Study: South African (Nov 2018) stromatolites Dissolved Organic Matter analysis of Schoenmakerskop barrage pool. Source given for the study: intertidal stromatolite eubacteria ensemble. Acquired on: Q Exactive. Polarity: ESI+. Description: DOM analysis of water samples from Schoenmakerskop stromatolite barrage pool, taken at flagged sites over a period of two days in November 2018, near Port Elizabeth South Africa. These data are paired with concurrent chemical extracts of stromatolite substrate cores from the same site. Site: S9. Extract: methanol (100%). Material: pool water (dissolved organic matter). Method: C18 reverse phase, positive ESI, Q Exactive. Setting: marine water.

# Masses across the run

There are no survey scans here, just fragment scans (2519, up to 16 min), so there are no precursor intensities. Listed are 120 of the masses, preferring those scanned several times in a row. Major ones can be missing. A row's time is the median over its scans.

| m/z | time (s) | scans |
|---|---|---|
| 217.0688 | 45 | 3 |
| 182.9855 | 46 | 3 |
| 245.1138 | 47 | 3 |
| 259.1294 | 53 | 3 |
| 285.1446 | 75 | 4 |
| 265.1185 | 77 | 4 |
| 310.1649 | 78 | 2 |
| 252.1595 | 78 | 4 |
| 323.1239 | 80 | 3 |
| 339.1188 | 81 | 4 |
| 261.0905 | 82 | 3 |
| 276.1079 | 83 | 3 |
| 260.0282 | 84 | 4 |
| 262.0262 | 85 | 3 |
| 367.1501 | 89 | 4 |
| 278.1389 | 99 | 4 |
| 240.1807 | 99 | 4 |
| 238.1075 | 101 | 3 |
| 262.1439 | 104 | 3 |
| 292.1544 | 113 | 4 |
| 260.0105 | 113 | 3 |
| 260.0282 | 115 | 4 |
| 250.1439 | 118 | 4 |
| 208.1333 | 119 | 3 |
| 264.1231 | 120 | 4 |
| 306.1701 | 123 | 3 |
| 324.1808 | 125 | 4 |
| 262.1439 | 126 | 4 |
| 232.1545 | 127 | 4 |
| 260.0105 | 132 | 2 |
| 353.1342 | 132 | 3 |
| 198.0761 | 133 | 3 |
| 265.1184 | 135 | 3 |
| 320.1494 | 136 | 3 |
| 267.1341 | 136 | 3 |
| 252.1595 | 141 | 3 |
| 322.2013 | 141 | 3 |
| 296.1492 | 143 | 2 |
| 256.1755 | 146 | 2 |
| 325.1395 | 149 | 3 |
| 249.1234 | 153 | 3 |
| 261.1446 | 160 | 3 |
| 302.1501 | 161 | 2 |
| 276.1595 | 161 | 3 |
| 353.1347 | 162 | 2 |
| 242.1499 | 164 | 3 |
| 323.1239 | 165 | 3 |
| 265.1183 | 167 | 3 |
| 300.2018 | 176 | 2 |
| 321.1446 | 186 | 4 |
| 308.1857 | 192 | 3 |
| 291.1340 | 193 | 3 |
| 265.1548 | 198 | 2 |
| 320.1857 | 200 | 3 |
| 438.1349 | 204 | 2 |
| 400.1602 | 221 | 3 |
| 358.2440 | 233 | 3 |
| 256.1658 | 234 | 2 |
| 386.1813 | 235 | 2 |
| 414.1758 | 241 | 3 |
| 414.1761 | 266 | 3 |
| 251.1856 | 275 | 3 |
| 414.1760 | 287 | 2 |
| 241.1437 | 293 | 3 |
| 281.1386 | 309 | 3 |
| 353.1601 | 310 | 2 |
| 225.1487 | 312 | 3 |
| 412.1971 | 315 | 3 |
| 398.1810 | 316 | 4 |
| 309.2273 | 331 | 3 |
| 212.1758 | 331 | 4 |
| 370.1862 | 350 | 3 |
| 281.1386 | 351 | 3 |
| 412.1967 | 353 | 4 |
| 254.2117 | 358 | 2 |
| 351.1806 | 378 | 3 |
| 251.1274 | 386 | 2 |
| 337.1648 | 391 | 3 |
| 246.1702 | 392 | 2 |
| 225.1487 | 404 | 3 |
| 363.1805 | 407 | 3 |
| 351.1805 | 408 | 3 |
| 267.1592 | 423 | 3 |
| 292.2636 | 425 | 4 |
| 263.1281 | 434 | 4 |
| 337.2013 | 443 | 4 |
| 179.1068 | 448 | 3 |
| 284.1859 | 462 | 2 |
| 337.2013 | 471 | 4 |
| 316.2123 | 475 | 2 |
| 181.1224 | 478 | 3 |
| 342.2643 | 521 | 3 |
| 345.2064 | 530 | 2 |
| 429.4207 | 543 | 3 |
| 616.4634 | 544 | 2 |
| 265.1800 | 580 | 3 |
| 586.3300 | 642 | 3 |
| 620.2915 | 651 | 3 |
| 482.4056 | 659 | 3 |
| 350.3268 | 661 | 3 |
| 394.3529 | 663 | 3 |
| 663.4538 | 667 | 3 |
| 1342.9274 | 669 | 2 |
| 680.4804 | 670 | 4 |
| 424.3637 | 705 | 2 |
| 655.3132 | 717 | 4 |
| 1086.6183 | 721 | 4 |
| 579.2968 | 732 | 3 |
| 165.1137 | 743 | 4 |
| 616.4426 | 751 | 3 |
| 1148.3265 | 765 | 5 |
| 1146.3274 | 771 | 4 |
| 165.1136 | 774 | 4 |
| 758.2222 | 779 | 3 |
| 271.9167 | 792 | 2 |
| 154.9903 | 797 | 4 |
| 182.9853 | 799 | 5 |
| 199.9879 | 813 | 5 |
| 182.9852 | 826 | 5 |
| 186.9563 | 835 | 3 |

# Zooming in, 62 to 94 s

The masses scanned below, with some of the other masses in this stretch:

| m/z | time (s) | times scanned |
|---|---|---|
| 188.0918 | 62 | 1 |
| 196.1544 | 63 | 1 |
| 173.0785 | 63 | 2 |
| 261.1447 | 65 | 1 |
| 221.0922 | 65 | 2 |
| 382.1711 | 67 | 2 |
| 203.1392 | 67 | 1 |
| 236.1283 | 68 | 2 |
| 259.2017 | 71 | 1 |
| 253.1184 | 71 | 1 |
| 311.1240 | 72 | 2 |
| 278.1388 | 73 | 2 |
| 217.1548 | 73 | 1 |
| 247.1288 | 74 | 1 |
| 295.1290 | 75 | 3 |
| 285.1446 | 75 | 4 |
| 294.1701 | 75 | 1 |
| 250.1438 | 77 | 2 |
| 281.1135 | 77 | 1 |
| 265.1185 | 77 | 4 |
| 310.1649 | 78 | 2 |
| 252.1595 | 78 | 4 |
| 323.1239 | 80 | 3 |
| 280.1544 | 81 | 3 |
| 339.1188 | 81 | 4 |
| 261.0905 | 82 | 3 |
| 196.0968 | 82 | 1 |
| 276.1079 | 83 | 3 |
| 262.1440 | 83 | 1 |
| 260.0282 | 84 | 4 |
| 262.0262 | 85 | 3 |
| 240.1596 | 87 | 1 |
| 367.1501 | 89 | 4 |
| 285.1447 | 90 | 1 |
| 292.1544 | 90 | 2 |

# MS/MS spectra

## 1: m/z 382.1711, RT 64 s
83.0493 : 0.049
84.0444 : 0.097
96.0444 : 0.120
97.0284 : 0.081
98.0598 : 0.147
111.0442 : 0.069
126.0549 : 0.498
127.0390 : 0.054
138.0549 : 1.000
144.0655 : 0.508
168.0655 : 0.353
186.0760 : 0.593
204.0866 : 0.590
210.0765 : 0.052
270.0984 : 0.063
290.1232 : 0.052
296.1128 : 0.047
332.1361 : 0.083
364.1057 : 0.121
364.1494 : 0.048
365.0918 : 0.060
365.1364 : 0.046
Peaks explained: 186.0760 C8H12NO4+, 138.0549 C7H8NO2+. C15H28NO10+; most likely C15H27NO10 as [M+H]+. No structure assigned. Estimated probability 0.98. Likely class: Organooxygen compounds.

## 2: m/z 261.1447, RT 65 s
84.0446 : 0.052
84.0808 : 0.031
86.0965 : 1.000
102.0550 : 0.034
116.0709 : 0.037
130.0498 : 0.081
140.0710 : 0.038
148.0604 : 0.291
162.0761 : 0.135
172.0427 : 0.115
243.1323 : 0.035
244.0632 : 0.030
Level 3: C11H20N2O5 | [M+H]+ | Leu-Glu or isomer | C(CC(=O)O)C(NC(=O)C(N)CC(C)C)C(=O)O. (Organic acids and derivatives / Carboxylic acids and derivatives)

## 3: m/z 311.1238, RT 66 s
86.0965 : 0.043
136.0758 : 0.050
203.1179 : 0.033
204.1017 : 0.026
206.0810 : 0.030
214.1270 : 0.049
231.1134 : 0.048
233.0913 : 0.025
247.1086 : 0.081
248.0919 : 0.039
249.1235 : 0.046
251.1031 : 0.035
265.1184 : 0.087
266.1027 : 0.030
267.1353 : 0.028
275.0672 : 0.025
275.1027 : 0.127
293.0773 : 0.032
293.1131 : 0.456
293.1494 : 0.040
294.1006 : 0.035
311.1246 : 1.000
Fragments: 293.1131 C14H17N2O5+, 275.1027 C14H15N2O4+, 265.1184 C13H17N2O4+, 247.1086 C13H15N2O3+. C14H19N2O6+; most likely C14H18N2O6 as [M+H]+. No structure assigned. Estimated probability 0.86.

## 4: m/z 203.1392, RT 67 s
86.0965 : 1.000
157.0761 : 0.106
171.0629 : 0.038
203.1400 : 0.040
C9H19N2O3+; most likely C9H18N2O3 as [M+H]+. No structure assigned. Estimated probability 0.96. Likely class: Carboxylic acids and derivatives.
Ranked candidates for C9H18N2O3 [M+H]+: Ala-Ile, CCC(C)C(NC(=O)C(C)N)C(=O)O: 0.23 | Ala-Leu, CC(C)CC(NC(=O)C(C)N)C(=O)O: 0.04 | other: 0.73

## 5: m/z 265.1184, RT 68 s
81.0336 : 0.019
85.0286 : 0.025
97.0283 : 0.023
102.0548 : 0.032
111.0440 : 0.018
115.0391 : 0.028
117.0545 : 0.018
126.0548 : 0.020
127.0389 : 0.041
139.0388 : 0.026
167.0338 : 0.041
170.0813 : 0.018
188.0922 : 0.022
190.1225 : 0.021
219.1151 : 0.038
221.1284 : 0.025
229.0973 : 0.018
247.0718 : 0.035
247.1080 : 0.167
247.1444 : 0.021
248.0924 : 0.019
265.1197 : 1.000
Assigned ions: 247.1080 C13H15N2O3+, 127.0389 C6H7O3+. The ion is C13H17N2O4+. Estimated probability 1.00.

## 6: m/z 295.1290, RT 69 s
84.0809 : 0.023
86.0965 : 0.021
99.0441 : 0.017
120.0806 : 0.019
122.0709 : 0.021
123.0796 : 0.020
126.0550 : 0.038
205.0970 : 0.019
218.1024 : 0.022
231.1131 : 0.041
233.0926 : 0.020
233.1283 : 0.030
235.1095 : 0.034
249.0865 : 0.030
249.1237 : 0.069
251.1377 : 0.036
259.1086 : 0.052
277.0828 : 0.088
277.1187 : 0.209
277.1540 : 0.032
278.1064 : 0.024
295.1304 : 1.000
Fragments: 277.1187 C14H17N2O4+, 259.1086 C14H15N2O3+, 249.1237 C13H17N2O3+, 231.1131 C13H15N2O2+. The ion is C14H19N2O5+. Estimated probability 1.00.

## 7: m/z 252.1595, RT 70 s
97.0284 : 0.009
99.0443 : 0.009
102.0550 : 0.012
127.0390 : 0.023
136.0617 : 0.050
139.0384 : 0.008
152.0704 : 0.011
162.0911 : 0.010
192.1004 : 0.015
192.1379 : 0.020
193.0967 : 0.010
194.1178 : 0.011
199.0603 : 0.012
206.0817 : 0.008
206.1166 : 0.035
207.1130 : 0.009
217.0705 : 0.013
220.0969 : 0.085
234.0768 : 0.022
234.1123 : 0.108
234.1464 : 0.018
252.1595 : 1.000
Mass differences fit C2H6O to 206.1166, C2H4O2 to 192.1379. Tentative composition C14H22NO3+. This scan alone may not settle the call.

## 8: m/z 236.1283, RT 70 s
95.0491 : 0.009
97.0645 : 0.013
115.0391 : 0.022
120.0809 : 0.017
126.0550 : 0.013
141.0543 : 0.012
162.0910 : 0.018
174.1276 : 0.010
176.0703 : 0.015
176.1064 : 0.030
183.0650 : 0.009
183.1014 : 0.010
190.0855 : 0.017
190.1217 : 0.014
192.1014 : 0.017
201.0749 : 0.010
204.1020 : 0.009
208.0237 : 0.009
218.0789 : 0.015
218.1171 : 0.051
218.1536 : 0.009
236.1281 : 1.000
Assigned ions: 218.1171 C13H16NO2+, 176.1064 C11H14NO+. The ion is C13H18NO3+. Estimated probability 0.98.

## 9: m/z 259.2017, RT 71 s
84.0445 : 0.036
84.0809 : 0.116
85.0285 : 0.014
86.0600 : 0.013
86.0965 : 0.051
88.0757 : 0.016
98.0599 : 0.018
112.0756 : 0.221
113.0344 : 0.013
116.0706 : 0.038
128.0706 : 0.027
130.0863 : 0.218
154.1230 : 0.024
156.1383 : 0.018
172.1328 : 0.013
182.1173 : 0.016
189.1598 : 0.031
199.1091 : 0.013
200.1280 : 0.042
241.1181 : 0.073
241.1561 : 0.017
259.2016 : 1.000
Fragment formulas: 200.1280 C10H18NO3+, 130.0863 C6H12NO2+, 116.0706 C5H10NO2+, 112.0756 C6H10NO+, 86.0965 C5H12N+, 84.0809 C5H10N+. Tentative composition C13H27N2O3+. Estimated probability 0.82. Likely class: Carboxylic acids and derivatives.

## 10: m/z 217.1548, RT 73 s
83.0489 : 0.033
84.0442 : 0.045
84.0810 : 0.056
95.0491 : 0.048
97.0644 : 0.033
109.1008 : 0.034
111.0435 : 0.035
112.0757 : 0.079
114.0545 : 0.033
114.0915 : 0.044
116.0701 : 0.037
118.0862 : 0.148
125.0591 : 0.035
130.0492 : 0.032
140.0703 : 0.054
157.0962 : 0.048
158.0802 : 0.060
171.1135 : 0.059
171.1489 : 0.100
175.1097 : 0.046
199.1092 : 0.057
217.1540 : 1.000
Assigned product ions: 171.1489 C9H19N2O+, 118.0862 C5H12NO2+. C10H21N2O3+; most likely C10H20N2O3 as [M+H]+. No structure assigned. Estimated probability 0.94.

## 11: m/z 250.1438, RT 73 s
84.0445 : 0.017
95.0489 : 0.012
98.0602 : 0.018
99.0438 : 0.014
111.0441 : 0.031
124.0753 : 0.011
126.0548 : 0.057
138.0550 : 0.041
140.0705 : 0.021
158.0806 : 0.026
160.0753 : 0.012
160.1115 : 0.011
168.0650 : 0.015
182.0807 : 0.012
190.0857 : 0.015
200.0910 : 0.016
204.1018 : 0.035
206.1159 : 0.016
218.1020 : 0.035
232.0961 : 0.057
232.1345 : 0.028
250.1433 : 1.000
Mass differences fit C2H6O to 204.1018, C5H8 to 182.0807. Assigned ions: 138.0550 C7H8NO2+, 126.0548 C6H8NO2+. The ion is C14H20NO3+. Estimated probability 0.99.

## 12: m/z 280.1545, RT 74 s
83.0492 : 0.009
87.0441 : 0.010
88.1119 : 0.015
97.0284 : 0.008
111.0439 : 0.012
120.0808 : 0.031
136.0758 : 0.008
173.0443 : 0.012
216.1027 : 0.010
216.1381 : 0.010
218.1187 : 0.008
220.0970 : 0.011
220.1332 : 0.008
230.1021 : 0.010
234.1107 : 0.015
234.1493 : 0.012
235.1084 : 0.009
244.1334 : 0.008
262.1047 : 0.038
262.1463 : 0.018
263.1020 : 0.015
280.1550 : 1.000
Mass differences fit 2 H2O to 244.1334, CH2O2 to 234.1493, C2H4O2 to 220.1332, CH2O2 + H2O to 216.1381. Assigned ions: 120.0808 C8H10N+, 88.1119 C5H14N+. Tentative composition C15H22NO4+. Estimated probability 0.87.

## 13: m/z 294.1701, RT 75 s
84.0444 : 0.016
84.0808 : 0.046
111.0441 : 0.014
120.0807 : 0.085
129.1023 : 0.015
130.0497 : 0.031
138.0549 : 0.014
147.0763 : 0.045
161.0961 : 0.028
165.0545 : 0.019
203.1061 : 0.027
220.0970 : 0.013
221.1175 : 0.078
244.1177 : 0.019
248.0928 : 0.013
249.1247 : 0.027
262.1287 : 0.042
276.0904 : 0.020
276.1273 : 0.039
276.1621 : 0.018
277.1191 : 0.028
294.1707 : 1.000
Peaks explained: 221.1175 C13H17O3+, 203.1061 C13H15O2+, 161.0961 C11H13O+, 130.0497 C5H8NO3+, 120.0807 C8H10N+, 84.0808 C5H10N+. The ion is C16H24NO4+. Estimated probability 0.95.

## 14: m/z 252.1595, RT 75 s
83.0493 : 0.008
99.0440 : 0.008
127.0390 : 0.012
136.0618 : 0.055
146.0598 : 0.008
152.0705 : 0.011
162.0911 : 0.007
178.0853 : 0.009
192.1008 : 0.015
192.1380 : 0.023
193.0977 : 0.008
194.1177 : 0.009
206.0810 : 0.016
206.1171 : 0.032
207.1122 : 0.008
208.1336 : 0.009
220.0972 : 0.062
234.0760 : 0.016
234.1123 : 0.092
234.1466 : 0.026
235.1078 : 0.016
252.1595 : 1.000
Mass differences fit C2H6O to 206.1171, C2H4O2 to 192.1380. Assigned product ions: 206.1171 C12H16NO2+, 194.1177 C11H16NO2+, 192.1380 C12H18NO+, 178.0853 C10H12NO2+, 152.0705 C8H10NO2+, 127.0390 C6H7O3+. Tentative composition C14H22NO3+.

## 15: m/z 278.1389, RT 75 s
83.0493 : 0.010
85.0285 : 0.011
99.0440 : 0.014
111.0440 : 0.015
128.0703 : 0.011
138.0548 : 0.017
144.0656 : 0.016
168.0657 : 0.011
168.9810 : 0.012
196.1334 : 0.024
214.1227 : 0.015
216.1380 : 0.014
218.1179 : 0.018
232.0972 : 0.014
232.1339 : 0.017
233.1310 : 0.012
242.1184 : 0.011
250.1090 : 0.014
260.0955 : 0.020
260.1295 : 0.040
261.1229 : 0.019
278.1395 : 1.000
Mass differences fit CH2O2 to 232.1339, C2H6O to 232.0972, C2H4O2 to 218.1179, CH2O2 + H2O to 214.1227. Assigned product ions: 232.1339 C14H18NO2+, 218.1179 C13H16NO2+, 196.1334 C11H18NO2+, 138.0548 C7H8NO2+. The ion is C15H20NO4+. Estimated probability 0.99.

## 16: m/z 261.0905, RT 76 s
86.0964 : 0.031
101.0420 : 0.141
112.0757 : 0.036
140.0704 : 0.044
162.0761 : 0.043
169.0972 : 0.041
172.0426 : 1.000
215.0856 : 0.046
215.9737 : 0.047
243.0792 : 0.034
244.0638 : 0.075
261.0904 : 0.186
The ion is C10H17N2O4S+. Estimated probability 0.95. Likely class: Carboxylic acids and derivatives.

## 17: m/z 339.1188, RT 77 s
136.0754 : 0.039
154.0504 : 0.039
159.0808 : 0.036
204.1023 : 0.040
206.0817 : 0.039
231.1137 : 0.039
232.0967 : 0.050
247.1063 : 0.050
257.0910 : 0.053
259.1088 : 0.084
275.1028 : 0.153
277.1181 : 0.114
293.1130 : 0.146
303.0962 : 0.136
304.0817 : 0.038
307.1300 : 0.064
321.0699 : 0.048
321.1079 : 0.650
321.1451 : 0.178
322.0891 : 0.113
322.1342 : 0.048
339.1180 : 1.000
Mass differences fit H2O to 321.1079, CH2O2 to 293.1130, CH2O2 + H2O to 275.1028. Assigned ions: 321.1079 C15H17N2O6+, 293.1130 C14H17N2O5+, 275.1028 C14H15N2O4+. C15H19N2O7+; most likely C15H18N2O7 as [M+H]+. No structure assigned. Estimated probability 0.86.

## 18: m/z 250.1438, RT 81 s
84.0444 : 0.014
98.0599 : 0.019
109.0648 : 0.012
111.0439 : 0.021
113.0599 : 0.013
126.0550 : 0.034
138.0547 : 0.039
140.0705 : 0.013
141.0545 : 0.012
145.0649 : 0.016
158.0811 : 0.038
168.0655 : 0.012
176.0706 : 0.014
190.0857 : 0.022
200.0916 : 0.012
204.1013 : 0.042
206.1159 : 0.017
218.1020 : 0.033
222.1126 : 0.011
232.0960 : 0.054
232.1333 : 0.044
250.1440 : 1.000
Mass differences fit H2O to 232.1333, C2H4 to 222.1126, C2H6O to 204.1013. Assigned product ions: 232.1333 C14H18NO2+, 204.1013 C12H14NO2+, 158.0811 C7H12NO3+, 138.0547 C7H8NO2+. The ion is C14H20NO3+. Estimated probability 0.95.

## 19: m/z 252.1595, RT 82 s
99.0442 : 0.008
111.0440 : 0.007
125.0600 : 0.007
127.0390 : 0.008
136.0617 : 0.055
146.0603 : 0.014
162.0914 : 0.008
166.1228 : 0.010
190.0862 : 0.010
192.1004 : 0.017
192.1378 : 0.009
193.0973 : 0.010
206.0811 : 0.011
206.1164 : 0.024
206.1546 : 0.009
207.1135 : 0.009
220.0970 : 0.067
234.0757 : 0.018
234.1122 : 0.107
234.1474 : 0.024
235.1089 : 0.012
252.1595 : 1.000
Mass differences fit C2H6O to 206.1164. Fragments: 206.1546 C13H20NO+, 192.1378 C12H18NO+, 190.0862 C11H12NO2+, 166.1228 C10H16NO+. Tentative composition C14H22NO3+.

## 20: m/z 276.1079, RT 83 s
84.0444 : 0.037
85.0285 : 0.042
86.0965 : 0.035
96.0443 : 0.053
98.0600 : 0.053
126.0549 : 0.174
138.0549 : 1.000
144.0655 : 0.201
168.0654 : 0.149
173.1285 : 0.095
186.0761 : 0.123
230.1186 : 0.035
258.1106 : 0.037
Mass differences fit C5H8O4 to 144.0655. Assigned product ions: 144.0655 C6H10NO3+, 138.0549 C7H8NO2+, 126.0549 C6H8NO2+. [M+H-H2O]+ of C11H19NO8, probably N-Acetylmuramic Acid, CC(=O)NC1C(O)OC(CO)C(O)C1OC(C)C(=O)O. Estimated probability 0.76. Likely class: Organooxygen compounds.
Ranked candidates: N-Acetylmuramic Acid, CC(=O)NC1C(O)OC(CO)C(O)C1OC(C)C(=O)O as [M+H-H2O]+: 0.76 | CC(O)=NC1C2OCC(O2)C(O)C1OC(C)C(=O)O as [M+H]+: 0.13 | other: 0.11

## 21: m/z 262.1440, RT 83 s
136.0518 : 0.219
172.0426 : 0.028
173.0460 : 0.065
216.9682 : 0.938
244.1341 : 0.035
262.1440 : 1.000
The ion is C15H20NO3+. This scan alone may not settle the call.

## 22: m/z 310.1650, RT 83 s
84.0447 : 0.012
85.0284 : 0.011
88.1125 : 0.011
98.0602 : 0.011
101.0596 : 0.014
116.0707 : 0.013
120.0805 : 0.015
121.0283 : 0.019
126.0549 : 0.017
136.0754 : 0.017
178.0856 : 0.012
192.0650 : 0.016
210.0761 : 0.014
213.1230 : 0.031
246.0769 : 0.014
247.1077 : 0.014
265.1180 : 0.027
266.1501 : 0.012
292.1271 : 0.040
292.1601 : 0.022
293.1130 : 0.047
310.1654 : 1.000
The ion is C16H24NO5+. Another ion of the same compound would help confirm this.

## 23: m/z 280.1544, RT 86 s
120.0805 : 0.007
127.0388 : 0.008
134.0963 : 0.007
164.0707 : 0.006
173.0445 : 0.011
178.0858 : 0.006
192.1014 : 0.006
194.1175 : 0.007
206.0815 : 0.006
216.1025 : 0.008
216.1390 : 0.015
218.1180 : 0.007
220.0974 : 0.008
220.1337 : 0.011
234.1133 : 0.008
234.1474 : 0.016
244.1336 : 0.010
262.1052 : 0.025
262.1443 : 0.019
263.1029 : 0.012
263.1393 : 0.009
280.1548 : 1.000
Mass differences fit H2O to 262.1443, 2 H2O to 244.1336, C2H4O2 to 220.1337, CH2O2 + H2O to 216.1390. The ion is C15H22NO4+. Estimated probability 0.97.

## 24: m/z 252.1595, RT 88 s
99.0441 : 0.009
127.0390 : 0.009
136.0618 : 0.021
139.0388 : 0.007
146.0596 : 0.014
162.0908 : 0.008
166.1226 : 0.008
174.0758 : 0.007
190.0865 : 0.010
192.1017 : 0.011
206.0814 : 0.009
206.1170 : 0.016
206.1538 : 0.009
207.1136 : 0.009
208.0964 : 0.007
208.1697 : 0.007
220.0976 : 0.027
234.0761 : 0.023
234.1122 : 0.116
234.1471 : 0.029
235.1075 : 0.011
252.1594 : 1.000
Mass differences fit C2H6O to 206.1170. Assigned product ions: 206.1538 C13H20NO+, 206.1170 C12H16NO2+, 192.1017 C11H14NO2+, 190.0865 C11H12NO2+, 127.0390 C6H7O3+, 99.0441 C5H7O2+. Tentative composition C14H22NO3+.

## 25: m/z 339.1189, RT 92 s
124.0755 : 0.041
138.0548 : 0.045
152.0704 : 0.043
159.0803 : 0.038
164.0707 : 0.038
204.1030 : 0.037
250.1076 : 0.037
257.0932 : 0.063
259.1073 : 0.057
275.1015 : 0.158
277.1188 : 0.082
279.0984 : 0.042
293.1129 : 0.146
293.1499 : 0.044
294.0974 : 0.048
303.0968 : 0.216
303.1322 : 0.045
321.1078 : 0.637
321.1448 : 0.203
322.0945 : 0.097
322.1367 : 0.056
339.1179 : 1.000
Mass differences fit H2O to 321.1078, 2 H2O to 303.0968, CH2O2 to 293.1129, CH2O2 + H2O to 275.1015. Assigned product ions: 321.1078 C15H17N2O6+, 303.0968 C15H15N2O5+, 293.1129 C14H17N2O5+, 277.1188 C14H17N2O4+. C15H19N2O7+; most likely C15H18N2O7 as [M+H]+. No structure assigned. Estimated probability 0.86.

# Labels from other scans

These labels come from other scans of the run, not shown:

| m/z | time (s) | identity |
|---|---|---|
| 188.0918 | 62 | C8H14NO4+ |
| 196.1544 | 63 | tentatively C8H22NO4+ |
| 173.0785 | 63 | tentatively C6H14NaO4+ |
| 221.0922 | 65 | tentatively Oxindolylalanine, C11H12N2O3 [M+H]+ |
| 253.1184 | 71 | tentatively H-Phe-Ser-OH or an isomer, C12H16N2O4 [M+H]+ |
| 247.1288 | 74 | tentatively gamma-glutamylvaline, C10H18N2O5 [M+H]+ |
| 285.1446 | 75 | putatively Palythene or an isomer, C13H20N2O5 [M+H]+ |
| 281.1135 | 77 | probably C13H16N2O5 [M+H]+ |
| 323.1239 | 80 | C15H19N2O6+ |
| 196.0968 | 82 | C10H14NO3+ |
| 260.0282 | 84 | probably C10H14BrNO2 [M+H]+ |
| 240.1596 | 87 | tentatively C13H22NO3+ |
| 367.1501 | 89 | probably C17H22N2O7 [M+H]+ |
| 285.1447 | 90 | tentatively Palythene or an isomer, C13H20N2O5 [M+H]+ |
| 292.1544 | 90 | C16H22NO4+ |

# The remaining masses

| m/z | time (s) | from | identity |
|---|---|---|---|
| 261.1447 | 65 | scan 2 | tentatively Leu-Glu or an isomer, C11H20N2O5 [M+H]+ |
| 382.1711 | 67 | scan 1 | probably C15H27NO10 [M+H]+ |
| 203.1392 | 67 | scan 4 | probably C9H18N2O3 [M+H]+ |
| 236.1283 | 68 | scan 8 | C13H18NO3+ |
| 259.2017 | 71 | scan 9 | tentatively C13H27N2O3+ |
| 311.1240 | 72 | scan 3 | probably C14H18N2O6 [M+H]+ |
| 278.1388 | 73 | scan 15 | C15H20NO4+ |
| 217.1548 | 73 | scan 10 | probably C10H20N2O3 [M+H]+ |
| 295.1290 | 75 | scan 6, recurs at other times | C14H19N2O5+ (perhaps background, or a peak's tail) |
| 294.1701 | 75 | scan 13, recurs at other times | C16H24NO4+ (perhaps background, or a peak's tail) |
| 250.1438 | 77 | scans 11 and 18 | C14H20NO3+ |
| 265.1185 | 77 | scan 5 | C13H17N2O4+ |
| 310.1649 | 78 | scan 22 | probably C16H24NO5+ |
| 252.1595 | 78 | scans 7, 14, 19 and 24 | tentatively C14H22NO3+ |
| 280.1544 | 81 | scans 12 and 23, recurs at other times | tentatively C15H22NO4+ (perhaps background, or a peak's tail) |
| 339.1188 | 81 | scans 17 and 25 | probably C15H18N2O7 [M+H]+ |
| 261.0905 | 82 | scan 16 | C10H17N2O4S+ |
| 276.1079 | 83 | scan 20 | likely N-Acetylmuramic Acid, C11H19NO8 [M+H-H2O]+ |
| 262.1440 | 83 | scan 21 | probably C15H20NO3+ |
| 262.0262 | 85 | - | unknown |